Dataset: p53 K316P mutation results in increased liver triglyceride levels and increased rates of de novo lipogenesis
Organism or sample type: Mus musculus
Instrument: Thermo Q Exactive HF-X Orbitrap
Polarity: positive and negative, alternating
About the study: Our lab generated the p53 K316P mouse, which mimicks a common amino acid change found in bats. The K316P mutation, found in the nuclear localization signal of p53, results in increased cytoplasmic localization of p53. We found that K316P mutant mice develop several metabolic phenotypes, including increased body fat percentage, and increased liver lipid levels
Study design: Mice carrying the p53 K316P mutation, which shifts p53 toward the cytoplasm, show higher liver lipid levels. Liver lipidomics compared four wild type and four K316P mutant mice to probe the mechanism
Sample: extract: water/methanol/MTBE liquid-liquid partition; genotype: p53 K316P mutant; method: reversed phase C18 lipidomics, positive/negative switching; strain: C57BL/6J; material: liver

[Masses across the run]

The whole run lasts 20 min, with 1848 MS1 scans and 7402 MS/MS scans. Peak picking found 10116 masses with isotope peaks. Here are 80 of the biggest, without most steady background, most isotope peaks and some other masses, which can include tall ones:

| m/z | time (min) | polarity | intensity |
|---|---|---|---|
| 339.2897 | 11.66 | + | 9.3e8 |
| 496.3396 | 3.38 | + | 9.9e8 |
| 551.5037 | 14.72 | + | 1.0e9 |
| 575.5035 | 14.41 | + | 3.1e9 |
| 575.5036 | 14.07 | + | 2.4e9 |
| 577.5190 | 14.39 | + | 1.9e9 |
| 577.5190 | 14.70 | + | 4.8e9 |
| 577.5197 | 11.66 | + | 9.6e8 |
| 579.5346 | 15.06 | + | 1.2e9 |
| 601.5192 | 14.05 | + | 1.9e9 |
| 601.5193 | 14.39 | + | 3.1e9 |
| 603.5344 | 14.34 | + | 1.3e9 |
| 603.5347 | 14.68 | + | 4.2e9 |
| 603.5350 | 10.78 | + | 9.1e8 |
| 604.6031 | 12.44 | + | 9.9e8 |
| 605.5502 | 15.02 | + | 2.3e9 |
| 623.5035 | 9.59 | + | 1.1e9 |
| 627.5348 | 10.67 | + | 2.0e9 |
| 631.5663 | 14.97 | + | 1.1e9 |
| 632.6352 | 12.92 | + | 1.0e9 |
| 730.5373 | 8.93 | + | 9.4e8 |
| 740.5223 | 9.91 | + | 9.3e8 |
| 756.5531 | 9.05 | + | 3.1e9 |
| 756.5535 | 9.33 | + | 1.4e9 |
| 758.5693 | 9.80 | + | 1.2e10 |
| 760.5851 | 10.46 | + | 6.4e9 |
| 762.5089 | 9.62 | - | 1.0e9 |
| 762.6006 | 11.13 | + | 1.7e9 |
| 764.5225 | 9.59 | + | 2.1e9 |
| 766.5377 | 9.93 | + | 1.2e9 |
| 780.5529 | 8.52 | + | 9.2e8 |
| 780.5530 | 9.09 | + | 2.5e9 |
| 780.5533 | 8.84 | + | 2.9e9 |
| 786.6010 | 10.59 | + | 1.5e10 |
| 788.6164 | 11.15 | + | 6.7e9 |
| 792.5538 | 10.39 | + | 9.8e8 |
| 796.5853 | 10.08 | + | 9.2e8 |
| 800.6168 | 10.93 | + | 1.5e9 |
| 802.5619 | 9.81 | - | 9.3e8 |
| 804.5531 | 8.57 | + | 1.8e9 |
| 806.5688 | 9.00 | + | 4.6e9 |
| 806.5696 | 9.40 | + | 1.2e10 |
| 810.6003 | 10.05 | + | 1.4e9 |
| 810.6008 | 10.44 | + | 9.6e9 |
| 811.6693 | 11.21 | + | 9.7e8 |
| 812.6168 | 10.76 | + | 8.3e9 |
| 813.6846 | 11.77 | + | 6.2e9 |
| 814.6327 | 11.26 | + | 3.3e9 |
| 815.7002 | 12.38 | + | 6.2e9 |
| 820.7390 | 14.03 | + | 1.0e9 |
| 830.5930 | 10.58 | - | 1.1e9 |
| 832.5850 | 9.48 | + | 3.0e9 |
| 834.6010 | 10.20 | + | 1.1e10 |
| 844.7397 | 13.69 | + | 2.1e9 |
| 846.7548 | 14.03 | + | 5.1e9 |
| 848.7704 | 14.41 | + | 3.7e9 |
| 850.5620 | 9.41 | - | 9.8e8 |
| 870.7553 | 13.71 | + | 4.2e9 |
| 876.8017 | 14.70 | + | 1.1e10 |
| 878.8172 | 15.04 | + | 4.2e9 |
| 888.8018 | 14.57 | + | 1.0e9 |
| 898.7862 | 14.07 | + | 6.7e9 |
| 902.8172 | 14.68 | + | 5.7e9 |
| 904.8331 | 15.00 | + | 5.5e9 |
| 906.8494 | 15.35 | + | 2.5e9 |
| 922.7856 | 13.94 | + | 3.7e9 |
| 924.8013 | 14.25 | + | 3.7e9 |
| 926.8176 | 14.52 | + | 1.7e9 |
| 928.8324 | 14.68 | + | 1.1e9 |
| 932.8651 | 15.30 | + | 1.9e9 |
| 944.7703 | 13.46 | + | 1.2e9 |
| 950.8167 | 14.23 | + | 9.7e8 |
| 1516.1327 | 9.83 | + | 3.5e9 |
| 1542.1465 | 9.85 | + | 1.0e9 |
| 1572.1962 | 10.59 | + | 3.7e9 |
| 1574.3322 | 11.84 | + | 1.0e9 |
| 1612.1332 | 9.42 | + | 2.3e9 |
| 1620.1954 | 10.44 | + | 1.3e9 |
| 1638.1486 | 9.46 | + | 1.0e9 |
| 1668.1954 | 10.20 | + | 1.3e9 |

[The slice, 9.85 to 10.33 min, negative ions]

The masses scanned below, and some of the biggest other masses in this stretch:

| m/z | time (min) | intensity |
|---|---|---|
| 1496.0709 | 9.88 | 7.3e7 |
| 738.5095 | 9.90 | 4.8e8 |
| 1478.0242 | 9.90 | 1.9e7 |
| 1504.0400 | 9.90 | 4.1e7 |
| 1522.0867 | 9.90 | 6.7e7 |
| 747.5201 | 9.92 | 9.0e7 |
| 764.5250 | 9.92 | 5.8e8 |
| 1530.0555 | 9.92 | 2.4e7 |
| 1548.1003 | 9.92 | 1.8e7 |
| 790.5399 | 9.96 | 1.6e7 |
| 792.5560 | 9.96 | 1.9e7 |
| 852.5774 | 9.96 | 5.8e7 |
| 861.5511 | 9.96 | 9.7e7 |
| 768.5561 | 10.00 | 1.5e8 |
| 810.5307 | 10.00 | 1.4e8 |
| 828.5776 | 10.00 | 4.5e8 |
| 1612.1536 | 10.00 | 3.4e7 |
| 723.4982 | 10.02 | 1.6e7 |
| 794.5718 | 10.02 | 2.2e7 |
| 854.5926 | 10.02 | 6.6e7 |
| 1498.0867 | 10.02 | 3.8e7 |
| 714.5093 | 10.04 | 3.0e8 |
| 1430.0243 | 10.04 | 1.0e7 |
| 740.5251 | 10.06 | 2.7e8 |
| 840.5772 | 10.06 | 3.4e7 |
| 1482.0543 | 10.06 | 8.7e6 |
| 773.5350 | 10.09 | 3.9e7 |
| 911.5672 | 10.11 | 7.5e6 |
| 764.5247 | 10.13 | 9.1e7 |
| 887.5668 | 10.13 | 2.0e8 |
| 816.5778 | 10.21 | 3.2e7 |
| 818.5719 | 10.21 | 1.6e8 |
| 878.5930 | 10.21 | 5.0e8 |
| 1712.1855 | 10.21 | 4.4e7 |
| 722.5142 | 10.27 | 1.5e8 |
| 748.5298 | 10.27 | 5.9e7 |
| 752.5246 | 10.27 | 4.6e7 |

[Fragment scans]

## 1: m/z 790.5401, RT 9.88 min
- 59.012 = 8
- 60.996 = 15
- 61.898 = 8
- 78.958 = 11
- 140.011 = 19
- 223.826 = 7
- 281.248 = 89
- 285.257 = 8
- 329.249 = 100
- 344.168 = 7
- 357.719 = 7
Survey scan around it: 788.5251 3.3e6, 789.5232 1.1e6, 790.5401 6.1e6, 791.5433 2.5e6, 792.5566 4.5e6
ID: phosphatidylethanolamine; PE 18:1_22:5; C45H78NO8P; [M-H]-.

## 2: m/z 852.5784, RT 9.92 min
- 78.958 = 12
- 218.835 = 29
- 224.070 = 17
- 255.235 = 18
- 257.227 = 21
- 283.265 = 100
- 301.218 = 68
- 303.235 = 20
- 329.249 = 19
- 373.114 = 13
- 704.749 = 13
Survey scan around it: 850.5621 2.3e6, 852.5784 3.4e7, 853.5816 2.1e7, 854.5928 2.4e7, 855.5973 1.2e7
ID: Tentatively the lipid PC 38:5 (C46H82NO8P, [M+HCOO]-).

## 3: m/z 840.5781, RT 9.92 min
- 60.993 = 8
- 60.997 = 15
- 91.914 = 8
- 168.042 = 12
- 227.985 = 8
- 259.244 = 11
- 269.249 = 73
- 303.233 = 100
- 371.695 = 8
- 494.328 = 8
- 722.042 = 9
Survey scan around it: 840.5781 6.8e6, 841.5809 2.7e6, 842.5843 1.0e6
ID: Composition C46H83NO10P-; not identified further.

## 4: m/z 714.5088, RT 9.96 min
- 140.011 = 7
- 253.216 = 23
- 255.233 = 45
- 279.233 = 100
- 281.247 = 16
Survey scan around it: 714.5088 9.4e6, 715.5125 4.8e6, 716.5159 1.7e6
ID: Composition C39H73NO8P-; not identified further. A better scan would help confirm this.

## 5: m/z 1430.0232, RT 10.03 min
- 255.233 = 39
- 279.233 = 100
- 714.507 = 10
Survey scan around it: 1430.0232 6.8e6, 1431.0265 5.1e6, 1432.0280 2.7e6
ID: Lipid PE 34:2 (C39H74NO8P, [2M-H]-); chains and positions are not fixed. Another ion of the same compound would help confirm this.

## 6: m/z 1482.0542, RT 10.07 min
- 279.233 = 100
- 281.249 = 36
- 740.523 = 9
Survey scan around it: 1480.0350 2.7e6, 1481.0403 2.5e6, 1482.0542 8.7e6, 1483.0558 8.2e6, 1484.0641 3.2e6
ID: Lipid PE 36:3 (C41H76NO8P, [2M-H]-); chains and positions are not fixed. Another ion of the same compound would help confirm this.

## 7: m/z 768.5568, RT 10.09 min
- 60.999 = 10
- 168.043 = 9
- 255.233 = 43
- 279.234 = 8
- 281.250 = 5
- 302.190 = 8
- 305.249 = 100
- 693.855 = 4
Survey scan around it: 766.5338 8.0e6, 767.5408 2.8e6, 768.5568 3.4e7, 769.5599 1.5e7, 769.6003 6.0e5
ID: Ion C43H79NO8P-, likely [M-H]- of C43H80NO8P; structure open.
Chance of each structure for C43H80NO8P [M-H]-: PE-NMe2(16:0/20:3(5Z,8Z,11Z)), CCCCCCCCC=CCC=CCC=CCCCC(=O)OC(COC(=O)CCCCCCCCCCCCCCC)COP(=O)(O)OCCN(C)C 0.28; PE-NMe2(20:3(8Z,11Z,14Z)/16:0), CCCCCC=CCC=CCC=CCCCCCCC(=O)OCC(COP(=O)(O)OCCN(C)C)OC(=O)CCCCCCCCCCCCCCC 0.12; PE-NMe2(18:3(6Z,9Z,12Z)/18:0), CCCCCC=CCC=CCC=CCCCCC(=O)OCC(COP(=O)(O)OCCN(C)C)OC(=O)CCCCCCCCCCCCCCCCC 0.04; something else 0.56

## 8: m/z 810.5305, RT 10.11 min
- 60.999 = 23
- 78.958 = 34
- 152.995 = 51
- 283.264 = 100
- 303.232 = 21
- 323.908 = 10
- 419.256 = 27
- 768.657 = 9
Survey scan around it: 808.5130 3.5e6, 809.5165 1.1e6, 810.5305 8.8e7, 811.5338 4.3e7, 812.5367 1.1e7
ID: Composition C44H77NO10P-; not identified further.

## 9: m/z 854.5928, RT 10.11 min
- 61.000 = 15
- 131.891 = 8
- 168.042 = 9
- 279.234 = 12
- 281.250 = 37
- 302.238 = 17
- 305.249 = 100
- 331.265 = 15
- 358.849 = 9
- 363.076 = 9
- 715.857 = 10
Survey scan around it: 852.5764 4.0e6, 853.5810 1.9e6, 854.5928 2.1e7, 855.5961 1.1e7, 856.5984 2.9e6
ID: Ion C47H85NO10P-, likely [M+HCOO]- of C46H84NO8P; structure open. Likely class: Glycerophospholipids.

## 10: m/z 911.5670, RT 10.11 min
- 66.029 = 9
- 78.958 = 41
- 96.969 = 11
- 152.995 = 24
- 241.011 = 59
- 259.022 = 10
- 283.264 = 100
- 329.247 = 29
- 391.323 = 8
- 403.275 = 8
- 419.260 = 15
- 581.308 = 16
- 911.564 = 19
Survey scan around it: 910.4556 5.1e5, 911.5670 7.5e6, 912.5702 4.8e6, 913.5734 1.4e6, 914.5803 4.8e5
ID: Composition C49H84O13P-; not identified further. A better scan would help confirm this.

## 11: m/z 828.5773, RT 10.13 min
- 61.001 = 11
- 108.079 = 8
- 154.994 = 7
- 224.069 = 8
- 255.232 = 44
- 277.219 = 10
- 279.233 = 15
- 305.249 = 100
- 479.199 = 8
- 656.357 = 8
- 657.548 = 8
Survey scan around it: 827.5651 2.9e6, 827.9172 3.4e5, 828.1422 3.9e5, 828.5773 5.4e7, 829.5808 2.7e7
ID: Ion C45H83NO10P-, likely [M+HCOO]- of C44H82NO8P; structure open.

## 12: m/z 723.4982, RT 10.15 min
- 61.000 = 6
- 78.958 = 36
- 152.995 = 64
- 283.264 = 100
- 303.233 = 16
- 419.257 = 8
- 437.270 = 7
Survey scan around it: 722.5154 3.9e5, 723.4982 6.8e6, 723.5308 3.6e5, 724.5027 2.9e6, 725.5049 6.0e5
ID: The fragments point to phosphatidic acid: PA 18:0_20:4, C41H73O8P, [M-H]-. Chain lengths come from the fragments; sn-positions and double-bond positions are open.

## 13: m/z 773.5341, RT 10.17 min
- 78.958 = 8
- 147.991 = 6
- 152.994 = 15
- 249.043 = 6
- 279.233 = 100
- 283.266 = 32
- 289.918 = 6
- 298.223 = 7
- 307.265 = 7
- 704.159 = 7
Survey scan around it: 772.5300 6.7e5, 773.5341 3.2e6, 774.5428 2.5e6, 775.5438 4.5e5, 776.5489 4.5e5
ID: Composition C42H78O10P-; not identified further. A better scan would help confirm this.

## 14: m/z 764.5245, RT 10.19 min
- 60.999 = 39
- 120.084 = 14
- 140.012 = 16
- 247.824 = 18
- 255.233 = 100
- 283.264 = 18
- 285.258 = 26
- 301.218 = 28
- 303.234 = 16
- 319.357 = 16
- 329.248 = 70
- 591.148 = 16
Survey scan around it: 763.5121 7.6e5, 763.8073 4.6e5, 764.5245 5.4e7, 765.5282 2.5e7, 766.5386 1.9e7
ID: Fragments are those of a phosphatidylethanolamine. Mass fits PE 16:0_22:5, C43H76NO8P, as [M-H]-.

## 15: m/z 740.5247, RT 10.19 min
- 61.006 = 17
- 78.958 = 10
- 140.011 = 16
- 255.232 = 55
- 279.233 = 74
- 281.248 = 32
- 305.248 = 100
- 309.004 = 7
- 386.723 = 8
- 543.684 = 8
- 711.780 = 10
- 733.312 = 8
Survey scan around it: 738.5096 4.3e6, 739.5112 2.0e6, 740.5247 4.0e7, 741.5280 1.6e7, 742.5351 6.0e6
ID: [M-H]- of PE 36:3, C41H76NO8P (rule-based lipid annotation). Only the total of carbons and double bonds is known.

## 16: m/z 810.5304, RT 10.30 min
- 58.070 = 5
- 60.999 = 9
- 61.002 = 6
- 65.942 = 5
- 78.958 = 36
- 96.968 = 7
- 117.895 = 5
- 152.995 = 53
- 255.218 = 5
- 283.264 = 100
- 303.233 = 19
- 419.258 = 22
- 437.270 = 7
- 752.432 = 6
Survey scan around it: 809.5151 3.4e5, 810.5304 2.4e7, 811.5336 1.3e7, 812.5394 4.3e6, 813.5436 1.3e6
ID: Composition C44H77NO10P-; not identified further. Likely class: Glycerophospholipids.

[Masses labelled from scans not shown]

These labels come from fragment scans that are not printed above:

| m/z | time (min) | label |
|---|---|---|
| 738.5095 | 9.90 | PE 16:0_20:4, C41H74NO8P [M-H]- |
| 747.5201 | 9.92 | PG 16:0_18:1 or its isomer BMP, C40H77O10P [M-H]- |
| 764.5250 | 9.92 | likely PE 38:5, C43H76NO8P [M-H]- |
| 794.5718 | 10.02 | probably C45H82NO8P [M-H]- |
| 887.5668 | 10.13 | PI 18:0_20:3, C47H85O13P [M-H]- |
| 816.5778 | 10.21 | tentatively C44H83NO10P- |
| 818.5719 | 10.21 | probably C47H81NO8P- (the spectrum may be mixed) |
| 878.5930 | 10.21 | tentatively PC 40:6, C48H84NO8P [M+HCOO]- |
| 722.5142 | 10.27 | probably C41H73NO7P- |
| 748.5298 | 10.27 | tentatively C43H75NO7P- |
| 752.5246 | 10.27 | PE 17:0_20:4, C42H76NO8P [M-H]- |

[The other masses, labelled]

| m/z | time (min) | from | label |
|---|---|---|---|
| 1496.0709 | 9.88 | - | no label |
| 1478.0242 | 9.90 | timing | probably [2M-H]- of the molecule that gives 738.5095 (PE 16:0_20:4) |
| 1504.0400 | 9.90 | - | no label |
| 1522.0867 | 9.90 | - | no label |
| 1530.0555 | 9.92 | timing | probably [2M-H]- of the molecule that gives 764.5250 (likely PE 38:5) |
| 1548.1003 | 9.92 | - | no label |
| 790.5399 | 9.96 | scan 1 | PE 18:1_22:5, C45H78NO8P [M-H]- |
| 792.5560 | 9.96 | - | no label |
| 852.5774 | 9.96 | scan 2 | tentatively PC 38:5, C46H82NO8P [M+HCOO]- |
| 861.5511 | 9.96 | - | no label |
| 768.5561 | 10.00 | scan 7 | probably C43H80NO8P [M-H]- |
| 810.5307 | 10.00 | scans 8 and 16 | probably C44H77NO10P- |
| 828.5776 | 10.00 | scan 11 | probably C44H82NO8P [M+HCOO]- |
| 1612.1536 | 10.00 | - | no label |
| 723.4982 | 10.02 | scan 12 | PA 18:0_20:4, C41H73O8P [M-H]- |
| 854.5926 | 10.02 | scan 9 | probably C46H84NO8P [M+HCOO]- |
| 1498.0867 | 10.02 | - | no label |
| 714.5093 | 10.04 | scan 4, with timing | probably [M-H]- of the molecule that gives 1430.0243 (likely PE 34:2) |
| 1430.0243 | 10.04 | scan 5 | likely PE 34:2, C39H74NO8P [2M-H]- |
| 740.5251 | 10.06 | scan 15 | PE 36:3, C41H76NO8P [M-H]- |
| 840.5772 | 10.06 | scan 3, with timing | probably [M+HCOO]- of the molecule that gives 794.5718 (C45H82NO8P) |
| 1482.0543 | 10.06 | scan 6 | likely PE 36:3, C41H76NO8P [2M-H]- |
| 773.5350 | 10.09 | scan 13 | probably C42H78O10P- |
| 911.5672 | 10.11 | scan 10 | probably C49H84O13P- |
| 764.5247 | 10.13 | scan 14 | PE 16:0_22:5, C43H76NO8P [M-H]- |
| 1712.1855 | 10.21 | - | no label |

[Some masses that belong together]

- At 9.90 min, 2 masses probably come from one molecule, PE 16:0_20:4 (C41H74NO8P): 738.5095 [M-H]- and 1478.0242 [2M-H]-.
- At 9.92 min, 2 masses probably come from one molecule, likely PE 38:5 (C43H76NO8P): 764.5250 [M-H]- and 1530.0555 [2M-H]-.
- At 10.02 min, 2 masses probably come from one molecule, C45H82NO8P: 794.5718 [M-H]- and 840.5772 [M+HCOO]-.
- At 10.04 min, 2 masses probably come from one molecule, likely PE 34:2 (C39H74NO8P): 1430.0243 [2M-H]- and 714.5093 [M-H]-.